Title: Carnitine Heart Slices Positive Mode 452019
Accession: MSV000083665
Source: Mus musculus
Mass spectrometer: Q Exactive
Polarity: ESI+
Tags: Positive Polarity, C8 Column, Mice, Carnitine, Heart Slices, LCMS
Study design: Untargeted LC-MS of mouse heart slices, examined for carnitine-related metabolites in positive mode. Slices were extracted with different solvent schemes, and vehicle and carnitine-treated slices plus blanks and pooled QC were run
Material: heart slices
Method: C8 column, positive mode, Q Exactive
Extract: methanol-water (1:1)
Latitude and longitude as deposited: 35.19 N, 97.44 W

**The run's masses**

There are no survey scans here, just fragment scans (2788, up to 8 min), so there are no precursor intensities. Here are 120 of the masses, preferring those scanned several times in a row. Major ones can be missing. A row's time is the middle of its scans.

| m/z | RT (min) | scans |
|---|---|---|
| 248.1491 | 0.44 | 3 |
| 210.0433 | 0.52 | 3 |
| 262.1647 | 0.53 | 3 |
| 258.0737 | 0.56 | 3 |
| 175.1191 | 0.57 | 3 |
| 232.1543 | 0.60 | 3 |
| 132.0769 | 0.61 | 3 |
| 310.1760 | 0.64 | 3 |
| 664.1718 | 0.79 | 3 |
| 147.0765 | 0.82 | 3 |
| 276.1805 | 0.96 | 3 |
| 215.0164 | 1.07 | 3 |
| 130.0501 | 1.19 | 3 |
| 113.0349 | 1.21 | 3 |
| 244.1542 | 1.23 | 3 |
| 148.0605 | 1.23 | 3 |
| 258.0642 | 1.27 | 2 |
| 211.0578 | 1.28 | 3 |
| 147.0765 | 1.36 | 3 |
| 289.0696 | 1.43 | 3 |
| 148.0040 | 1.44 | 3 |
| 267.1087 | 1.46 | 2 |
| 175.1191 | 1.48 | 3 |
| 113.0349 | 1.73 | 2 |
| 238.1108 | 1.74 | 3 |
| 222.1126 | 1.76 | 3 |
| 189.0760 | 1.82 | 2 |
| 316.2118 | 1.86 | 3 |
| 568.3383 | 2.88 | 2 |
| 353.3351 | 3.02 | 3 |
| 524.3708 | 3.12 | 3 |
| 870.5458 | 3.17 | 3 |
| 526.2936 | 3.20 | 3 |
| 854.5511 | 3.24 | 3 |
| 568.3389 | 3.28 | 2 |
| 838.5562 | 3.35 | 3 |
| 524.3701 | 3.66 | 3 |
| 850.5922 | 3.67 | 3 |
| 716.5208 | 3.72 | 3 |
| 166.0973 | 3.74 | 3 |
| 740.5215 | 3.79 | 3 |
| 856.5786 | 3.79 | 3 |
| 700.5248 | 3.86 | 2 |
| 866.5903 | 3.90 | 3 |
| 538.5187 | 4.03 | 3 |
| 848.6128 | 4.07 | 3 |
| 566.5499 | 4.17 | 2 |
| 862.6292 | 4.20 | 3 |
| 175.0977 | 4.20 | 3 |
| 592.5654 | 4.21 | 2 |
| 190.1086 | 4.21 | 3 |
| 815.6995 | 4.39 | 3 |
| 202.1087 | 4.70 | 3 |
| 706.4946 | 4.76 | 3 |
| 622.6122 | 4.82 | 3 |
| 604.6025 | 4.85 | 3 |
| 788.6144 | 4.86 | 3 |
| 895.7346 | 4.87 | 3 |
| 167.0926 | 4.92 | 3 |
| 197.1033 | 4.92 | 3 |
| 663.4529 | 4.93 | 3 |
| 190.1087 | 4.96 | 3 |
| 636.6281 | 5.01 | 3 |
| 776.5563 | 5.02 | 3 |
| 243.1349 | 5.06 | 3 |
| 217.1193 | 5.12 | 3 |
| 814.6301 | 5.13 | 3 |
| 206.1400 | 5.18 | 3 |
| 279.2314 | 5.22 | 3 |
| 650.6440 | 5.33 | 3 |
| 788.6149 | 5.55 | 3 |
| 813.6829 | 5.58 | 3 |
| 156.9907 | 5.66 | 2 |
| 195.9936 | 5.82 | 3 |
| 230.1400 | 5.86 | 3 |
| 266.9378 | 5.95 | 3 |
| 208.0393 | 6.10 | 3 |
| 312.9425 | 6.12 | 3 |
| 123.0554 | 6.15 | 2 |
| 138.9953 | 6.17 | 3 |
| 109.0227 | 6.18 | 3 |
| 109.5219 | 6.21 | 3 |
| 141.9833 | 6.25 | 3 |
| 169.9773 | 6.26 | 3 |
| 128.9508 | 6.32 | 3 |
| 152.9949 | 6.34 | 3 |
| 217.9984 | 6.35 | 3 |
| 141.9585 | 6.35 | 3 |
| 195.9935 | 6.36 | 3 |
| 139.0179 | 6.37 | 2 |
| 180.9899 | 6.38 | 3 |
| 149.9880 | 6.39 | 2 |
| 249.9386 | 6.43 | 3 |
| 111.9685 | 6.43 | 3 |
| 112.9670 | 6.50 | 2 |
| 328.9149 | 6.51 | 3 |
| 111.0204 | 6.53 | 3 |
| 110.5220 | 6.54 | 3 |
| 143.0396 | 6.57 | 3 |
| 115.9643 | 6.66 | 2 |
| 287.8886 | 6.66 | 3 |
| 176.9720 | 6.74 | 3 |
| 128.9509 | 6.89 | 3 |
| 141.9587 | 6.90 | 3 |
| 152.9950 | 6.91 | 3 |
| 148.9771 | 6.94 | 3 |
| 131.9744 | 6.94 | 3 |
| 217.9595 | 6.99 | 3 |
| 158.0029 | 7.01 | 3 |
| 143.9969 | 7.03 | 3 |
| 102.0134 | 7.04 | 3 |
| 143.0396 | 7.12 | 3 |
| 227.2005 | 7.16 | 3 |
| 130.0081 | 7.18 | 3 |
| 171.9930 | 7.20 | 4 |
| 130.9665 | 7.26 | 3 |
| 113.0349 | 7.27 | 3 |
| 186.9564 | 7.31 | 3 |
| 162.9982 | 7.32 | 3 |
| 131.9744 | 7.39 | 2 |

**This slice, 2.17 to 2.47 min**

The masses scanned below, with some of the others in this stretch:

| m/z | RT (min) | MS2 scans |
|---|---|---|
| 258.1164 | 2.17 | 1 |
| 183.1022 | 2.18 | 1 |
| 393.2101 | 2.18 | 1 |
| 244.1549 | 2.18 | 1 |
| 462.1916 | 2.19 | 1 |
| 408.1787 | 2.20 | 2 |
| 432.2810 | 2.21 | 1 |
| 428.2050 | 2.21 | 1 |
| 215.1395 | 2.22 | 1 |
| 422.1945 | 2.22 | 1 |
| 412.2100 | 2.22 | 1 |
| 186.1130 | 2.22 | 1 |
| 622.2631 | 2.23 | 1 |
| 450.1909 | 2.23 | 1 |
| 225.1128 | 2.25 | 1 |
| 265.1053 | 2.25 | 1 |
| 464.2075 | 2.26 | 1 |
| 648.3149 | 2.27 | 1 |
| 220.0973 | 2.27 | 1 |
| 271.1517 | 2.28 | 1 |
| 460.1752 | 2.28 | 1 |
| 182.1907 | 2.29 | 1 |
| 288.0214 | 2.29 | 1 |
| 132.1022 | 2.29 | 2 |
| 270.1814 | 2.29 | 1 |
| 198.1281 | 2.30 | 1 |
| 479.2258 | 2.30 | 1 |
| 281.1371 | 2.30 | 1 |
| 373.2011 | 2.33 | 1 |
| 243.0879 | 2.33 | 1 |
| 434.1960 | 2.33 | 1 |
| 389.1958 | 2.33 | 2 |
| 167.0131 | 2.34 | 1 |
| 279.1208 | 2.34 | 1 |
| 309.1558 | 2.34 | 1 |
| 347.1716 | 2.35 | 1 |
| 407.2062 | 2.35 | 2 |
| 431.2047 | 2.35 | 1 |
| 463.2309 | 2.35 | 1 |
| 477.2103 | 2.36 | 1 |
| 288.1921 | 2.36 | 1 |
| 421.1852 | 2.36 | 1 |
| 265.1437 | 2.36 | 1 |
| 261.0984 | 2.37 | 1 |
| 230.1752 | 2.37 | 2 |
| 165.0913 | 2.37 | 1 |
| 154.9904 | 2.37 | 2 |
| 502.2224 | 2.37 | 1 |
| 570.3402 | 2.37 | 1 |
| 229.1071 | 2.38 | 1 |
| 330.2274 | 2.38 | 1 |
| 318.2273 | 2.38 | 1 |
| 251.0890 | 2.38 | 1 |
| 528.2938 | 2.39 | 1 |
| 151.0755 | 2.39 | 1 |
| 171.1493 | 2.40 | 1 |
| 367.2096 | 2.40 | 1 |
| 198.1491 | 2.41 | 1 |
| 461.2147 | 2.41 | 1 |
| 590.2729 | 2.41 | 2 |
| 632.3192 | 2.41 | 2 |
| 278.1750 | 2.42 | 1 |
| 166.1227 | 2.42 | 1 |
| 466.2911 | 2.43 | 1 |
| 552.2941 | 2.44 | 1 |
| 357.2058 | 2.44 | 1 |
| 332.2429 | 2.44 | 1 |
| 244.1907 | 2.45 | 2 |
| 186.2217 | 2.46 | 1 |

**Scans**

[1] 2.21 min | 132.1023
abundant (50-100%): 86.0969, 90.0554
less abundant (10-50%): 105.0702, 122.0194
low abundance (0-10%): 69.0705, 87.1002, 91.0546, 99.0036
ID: Precursor loses C3H6 to 90.0554, CH2O2 to 86.0969. Peaks explained: 90.0554 C3H8NO2+, 86.0969 C5H12N+, 69.0705 C5H9+. [M+H]+ of C6H13NO2; a weak lead is Leucine, CC(C)CC(N)C(=O)O or something close to it. Estimated probability 0.63. Class: Carboxylic acids and derivatives.

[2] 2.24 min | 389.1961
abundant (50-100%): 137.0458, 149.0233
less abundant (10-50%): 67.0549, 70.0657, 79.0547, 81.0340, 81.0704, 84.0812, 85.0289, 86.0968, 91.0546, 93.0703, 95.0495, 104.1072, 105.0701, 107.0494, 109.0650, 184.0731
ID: By mass alone: 104.1072 C5H14NO+, 91.0546 C7H7+, 86.0968 C5H12N+, 81.0704 C6H9+, 79.0547 C6H7+.

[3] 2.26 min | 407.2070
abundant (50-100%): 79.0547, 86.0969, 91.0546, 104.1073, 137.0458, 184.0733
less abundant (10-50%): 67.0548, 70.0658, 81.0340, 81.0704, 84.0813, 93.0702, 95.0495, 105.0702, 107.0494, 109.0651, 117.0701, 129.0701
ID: By mass alone: 104.1073 C5H14NO+, 91.0546 C7H7+, 86.0969 C5H12N+, 79.0547 C6H7+, 70.0658 C4H8N+.

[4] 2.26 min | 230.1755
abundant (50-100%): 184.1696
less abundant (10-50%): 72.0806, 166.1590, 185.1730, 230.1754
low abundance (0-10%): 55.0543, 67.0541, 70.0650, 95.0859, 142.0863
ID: Fragments: 184.1696 C11H22NO+, 166.1590 C11H20N+, 142.0863 C7H12NO2+, 72.0806 C4H10N+, 70.0650 C4H8N+, 55.0543 C4H7+. Ion C12H24NO3+, likely [M+H]+ of C12H23NO3; structure open. Estimated probability 0.82. Class: Carboxylic acids and derivatives.

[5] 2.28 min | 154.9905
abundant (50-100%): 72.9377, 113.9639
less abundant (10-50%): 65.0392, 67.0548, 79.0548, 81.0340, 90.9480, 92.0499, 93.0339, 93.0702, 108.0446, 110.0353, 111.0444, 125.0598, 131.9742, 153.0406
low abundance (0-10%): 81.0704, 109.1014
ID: Reads as iron adduct ion (FeC4H7N2O+). This scan alone may not settle the call. Estimated probability 0.91.

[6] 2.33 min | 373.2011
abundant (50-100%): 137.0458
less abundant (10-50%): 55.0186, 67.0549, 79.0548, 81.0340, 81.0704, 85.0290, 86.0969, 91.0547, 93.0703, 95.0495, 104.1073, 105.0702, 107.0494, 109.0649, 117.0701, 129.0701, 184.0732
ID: By mass alone: 105.0702 C8H9+, 91.0547 C7H7+, 81.0704 C6H9+, 79.0548 C6H7+, 67.0549 C5H7+.

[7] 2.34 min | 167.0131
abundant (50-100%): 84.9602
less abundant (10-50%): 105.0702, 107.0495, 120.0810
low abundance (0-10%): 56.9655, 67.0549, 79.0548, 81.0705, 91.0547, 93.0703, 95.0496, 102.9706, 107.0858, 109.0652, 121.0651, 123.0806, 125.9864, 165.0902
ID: Not annotated.

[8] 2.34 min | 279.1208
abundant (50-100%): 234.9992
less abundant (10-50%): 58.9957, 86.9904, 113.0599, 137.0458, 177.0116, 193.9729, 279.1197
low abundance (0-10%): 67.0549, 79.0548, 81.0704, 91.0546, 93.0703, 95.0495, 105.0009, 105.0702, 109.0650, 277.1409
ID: Tentative composition C13H20NaO5+. Another ion of the same compound would help confirm this. Much of the strong signal is not assigned to this ion.

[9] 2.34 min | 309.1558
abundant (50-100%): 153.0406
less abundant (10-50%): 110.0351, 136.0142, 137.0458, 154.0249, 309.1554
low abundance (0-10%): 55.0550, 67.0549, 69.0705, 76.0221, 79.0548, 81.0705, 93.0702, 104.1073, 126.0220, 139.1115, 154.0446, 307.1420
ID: By mass alone: 110.0351 C4H4N3O+, 93.0702 C7H9+, 79.0548 C6H7+, 69.0705 C5H9+, 67.0549 C5H7+. Tentative formulas, best first: C14H21N4O4+ 0.19.

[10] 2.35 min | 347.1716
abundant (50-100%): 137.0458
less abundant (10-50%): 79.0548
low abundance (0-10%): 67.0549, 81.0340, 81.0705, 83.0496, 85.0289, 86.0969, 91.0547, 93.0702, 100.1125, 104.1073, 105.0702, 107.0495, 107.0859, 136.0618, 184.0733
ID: By mass alone: 104.1073 C5H14NO+, 91.0547 C7H7+, 81.0705 C6H9+, 79.0548 C6H7+, 67.0549 C5H7+. Tentative formulas, best first: C17H23N4O4+ 0.15.

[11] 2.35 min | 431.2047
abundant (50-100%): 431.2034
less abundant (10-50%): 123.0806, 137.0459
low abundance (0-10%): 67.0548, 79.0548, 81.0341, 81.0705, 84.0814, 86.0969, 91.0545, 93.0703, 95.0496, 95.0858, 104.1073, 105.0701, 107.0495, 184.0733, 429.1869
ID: By mass alone: 104.1073 C5H14NO+, 91.0545 C7H7+, 86.0969 C5H12N+, 81.0705 C6H9+, 79.0548 C6H7+.

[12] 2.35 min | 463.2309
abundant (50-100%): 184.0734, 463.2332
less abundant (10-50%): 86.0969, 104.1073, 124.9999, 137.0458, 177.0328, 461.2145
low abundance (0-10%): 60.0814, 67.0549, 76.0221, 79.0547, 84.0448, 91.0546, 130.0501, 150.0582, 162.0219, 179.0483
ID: By mass alone: 104.1073 C5H14NO+, 86.0969 C5H12N+, 84.0448 C4H6NO+, 79.0547 C6H7+, 60.0814 C3H10N+.

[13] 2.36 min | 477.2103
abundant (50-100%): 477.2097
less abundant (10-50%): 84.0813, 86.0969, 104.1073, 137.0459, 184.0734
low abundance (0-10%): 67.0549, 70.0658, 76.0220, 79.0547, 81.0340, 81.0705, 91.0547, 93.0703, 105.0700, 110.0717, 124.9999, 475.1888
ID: By mass alone: 104.1073 C5H14NO+, 86.0969 C5H12N+, 84.0813 C5H10N+, 79.0547 C6H7+, 70.0658 C4H8N+. Tentative formulas, best first: C24H30N4NaO5+ 0.08.

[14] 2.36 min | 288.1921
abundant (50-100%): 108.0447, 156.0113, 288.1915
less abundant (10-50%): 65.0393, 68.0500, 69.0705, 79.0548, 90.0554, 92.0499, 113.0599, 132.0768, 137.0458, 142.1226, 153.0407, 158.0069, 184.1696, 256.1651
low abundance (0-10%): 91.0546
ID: By mass alone: 108.0447 C6H6NO+, 92.0499 C6H6N+, 90.0554 C3H8NO2+, 69.0705 C5H9+, 68.0500 C4H6N+.

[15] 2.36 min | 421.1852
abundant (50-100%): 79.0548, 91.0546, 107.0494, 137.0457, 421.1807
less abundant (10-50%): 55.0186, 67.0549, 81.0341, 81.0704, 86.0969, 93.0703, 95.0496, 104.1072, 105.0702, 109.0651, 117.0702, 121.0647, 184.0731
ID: By mass alone: 107.0494 C7H7O+, 93.0703 C7H9+, 91.0546 C7H7+, 81.0704 C6H9+, 79.0548 C6H7+.

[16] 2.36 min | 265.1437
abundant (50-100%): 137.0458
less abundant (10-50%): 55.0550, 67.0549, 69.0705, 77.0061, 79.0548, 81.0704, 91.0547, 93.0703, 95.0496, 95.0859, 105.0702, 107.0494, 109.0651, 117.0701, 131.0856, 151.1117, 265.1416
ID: Assigned ions: 91.0547 C7H7+, 81.0704 C6H9+, 79.0548 C6H7+, 67.0549 C5H7+. Ion C15H21O4+, likely [M+H]+ of C15H20O4; structure open. Estimated probability 0.84.

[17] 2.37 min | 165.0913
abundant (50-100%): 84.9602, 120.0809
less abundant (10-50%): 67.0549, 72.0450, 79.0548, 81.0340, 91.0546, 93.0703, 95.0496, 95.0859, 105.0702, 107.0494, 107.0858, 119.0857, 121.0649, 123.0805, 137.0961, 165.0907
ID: Precursor loses CO to 137.0961, C2H2O to 123.0805, CH2O2 to 119.0857, C2H4O2 to 105.0702. By mass alone: 120.0809 C8H10N+, 105.0702 C8H9+, 95.0859 C7H11+, 93.0703 C7H9+, 91.0546 C7H7+.

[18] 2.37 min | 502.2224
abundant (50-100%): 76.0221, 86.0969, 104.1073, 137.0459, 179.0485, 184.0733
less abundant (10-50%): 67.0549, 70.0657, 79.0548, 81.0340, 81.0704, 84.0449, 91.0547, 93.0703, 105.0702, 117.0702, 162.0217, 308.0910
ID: By mass alone: 104.1073 C5H14NO+, 91.0547 C7H7+, 86.0969 C5H12N+, 79.0548 C6H7+, 67.0549 C5H7+.

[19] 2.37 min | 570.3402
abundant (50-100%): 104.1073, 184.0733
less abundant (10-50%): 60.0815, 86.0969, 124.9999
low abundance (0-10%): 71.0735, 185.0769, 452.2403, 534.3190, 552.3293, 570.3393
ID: A weak lead: LPC 18:1;O3, C26H52NO10P, [M+H]+. This scan alone may not settle the call. Estimated probability 0.87.

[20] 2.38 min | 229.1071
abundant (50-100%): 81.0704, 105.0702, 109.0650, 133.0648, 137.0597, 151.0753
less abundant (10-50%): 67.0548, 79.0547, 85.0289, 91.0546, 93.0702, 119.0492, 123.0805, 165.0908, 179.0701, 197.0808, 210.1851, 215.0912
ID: Precursor loses CH4O to 197.0808, CH2O2 + H2O to 165.0908, C6H10O5 to 67.0548. By mass alone: 109.0650 C7H9O+, 105.0702 C8H9+, 91.0546 C7H7+, 81.0704 C6H9+, 79.0547 C6H7+.

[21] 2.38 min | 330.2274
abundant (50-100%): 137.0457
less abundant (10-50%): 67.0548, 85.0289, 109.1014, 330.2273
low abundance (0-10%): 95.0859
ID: By mass alone: 109.1014 C8H13+, 85.0289 C4H5O2+, 67.0548 C5H7+.

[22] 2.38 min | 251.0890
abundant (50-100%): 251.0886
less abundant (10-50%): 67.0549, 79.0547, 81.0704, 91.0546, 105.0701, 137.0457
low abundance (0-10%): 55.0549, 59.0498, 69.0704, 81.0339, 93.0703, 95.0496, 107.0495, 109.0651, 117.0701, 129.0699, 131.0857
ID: Ion C11H16NaO5+, likely [M+Na]+ of C11H16O5; structure open. Another ion of the same compound would help confirm this. Estimated probability 0.85.

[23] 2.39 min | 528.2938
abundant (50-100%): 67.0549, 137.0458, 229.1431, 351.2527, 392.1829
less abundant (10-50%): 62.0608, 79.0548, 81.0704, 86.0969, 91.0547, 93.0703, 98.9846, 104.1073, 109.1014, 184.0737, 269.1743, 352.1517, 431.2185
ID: By mass alone: 109.1014 C8H13+, 81.0704 C6H9+, 79.0548 C6H7+, 67.0549 C5H7+, 62.0608 C2H8NO+. Tentative formulas, best first: C28H43NNaO7+ 0.09.

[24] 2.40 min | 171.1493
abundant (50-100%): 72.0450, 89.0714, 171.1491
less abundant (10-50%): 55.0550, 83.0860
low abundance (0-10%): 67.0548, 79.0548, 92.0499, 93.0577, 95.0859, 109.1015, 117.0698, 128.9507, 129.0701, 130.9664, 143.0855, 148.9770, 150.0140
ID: Peaks explained: 89.0714 C3H9N2O+, 83.0860 C6H11+, 72.0450 C3H6NO+. Ion C9H19N2O+, likely [M+H]+ of C9H18N2O; structure open. Estimated probability 0.86.
Ranked candidates for C9H18N2O [M+H]+: 3-Cyclohexyl-1,1-dimethylurea, CN(C)C(=O)NC1CCCCC1, p=0.46; something else, p=0.54

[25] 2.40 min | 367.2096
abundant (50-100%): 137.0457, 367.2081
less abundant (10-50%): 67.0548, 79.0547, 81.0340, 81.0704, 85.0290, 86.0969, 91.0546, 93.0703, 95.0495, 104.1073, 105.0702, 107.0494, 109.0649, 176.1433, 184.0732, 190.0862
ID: By mass alone: 105.0702 C8H9+, 104.1073 C5H14NO+, 91.0546 C7H7+, 81.0704 C6H9+, 79.0547 C6H7+.

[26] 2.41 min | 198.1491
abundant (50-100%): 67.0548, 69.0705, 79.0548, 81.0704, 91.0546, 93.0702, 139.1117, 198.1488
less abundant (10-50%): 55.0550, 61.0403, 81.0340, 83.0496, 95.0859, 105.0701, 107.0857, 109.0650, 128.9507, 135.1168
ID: Precursor loses C3H9NO2 to 107.0857. Fragment formulas: 91.0546 C7H7+, 69.0705 C5H9+. Tentative composition C11H20NO2+. Estimated probability 0.88.

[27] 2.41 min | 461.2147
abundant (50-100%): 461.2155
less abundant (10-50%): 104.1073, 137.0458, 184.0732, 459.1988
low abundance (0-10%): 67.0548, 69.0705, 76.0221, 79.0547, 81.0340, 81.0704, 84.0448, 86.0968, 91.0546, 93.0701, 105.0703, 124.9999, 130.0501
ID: By mass alone: 104.1073 C5H14NO+, 86.0968 C5H12N+, 84.0448 C4H6NO+, 79.0547 C6H7+, 67.0548 C5H7+.

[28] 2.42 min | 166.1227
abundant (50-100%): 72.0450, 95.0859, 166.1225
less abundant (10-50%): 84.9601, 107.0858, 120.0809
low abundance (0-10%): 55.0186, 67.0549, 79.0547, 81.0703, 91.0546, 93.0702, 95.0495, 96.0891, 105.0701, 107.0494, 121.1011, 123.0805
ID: Precursor loses C2H6O to 120.0809. Assigned ions: 95.0859 C7H11+, 72.0450 C3H6NO+. Tentative composition C10H16NO+. Estimated probability 0.65.

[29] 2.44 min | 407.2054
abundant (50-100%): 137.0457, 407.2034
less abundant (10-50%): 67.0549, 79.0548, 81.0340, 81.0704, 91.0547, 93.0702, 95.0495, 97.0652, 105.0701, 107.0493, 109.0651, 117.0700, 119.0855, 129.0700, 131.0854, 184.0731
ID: By mass alone: 107.0493 C7H7O+, 105.0701 C8H9+, 91.0547 C7H7+, 81.0704 C6H9+, 79.0548 C6H7+.

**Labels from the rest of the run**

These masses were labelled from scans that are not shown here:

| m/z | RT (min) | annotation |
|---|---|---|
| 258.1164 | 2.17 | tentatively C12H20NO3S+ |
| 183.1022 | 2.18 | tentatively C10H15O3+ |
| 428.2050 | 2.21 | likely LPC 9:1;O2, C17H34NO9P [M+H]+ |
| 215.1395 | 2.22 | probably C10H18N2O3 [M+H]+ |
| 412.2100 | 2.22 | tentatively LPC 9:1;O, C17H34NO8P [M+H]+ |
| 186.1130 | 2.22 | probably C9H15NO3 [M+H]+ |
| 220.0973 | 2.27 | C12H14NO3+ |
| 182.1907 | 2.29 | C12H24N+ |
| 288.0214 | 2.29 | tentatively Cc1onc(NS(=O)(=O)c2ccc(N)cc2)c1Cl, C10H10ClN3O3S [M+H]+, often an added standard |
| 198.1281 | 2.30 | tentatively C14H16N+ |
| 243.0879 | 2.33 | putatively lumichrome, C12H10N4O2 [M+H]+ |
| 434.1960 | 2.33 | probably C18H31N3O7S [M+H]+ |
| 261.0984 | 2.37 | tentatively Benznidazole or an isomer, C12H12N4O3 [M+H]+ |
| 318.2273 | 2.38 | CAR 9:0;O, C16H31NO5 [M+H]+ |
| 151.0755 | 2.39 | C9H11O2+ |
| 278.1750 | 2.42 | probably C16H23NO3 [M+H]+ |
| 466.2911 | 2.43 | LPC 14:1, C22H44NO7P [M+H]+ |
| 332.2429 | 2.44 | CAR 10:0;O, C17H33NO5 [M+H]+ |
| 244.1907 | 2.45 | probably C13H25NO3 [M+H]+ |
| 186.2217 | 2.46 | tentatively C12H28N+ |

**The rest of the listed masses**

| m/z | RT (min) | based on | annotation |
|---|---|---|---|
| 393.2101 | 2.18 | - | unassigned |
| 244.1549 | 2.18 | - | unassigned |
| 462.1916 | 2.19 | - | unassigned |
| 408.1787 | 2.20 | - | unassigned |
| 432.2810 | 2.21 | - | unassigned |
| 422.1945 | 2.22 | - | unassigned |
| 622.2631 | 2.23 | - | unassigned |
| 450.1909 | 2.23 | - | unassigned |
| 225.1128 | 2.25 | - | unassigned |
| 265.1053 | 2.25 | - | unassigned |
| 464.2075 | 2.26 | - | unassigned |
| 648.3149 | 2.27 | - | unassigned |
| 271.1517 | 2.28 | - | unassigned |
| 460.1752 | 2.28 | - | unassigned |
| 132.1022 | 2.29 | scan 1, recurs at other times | tentatively Leucine or an isomer, C6H13NO2 [M+H]+ (perhaps background, or a peak's tail) |
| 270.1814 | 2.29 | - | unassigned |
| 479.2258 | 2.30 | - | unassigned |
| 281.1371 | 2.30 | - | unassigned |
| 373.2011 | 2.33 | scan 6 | unassigned |
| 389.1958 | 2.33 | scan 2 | unassigned |
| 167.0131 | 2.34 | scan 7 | unassigned |
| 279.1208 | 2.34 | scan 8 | tentatively C13H20NaO5+ (the spectrum may be mixed) |
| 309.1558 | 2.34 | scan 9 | unassigned |
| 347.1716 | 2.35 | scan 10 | unassigned |
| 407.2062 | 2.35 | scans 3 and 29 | unassigned |
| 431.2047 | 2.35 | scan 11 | unassigned |
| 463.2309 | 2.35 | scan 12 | unassigned |
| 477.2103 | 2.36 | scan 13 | unassigned |
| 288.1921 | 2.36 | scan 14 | unassigned |
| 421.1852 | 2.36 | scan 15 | unassigned |
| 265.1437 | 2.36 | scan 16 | probably C15H20O4 [M+H]+ |
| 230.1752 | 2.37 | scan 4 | probably C12H23NO3 [M+H]+ |
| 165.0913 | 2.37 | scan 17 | unassigned |
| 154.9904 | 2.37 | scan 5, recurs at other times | probably an iron adduct ion (perhaps background, or a peak's tail) |
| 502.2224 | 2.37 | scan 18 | unassigned |
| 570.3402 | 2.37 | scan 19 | tentatively LPC 18:1;O3, C26H52NO10P [M+H]+ |
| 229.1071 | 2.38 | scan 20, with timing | probably [M+H]+ of the molecule that gives 251.0890 (C11H16O5) |
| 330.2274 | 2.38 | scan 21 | unassigned |
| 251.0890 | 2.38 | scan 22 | probably C11H16O5 [M+Na]+ |
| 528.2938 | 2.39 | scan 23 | unassigned |
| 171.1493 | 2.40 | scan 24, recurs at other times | probably C9H18N2O [M+H]+ (perhaps background, or a peak's tail) |
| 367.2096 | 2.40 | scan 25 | unassigned |
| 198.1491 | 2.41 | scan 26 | tentatively C11H20NO2+ |
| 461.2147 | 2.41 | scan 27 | unassigned |
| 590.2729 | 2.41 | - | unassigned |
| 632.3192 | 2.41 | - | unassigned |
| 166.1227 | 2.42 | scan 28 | tentatively C10H16NO+ |
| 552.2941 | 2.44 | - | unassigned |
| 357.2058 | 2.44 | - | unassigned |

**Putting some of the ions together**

- At 2.38 min, 2 masses probably come from one molecule, C11H16O5: 251.0890 [M+Na]+ and 229.1071 [M+H]+.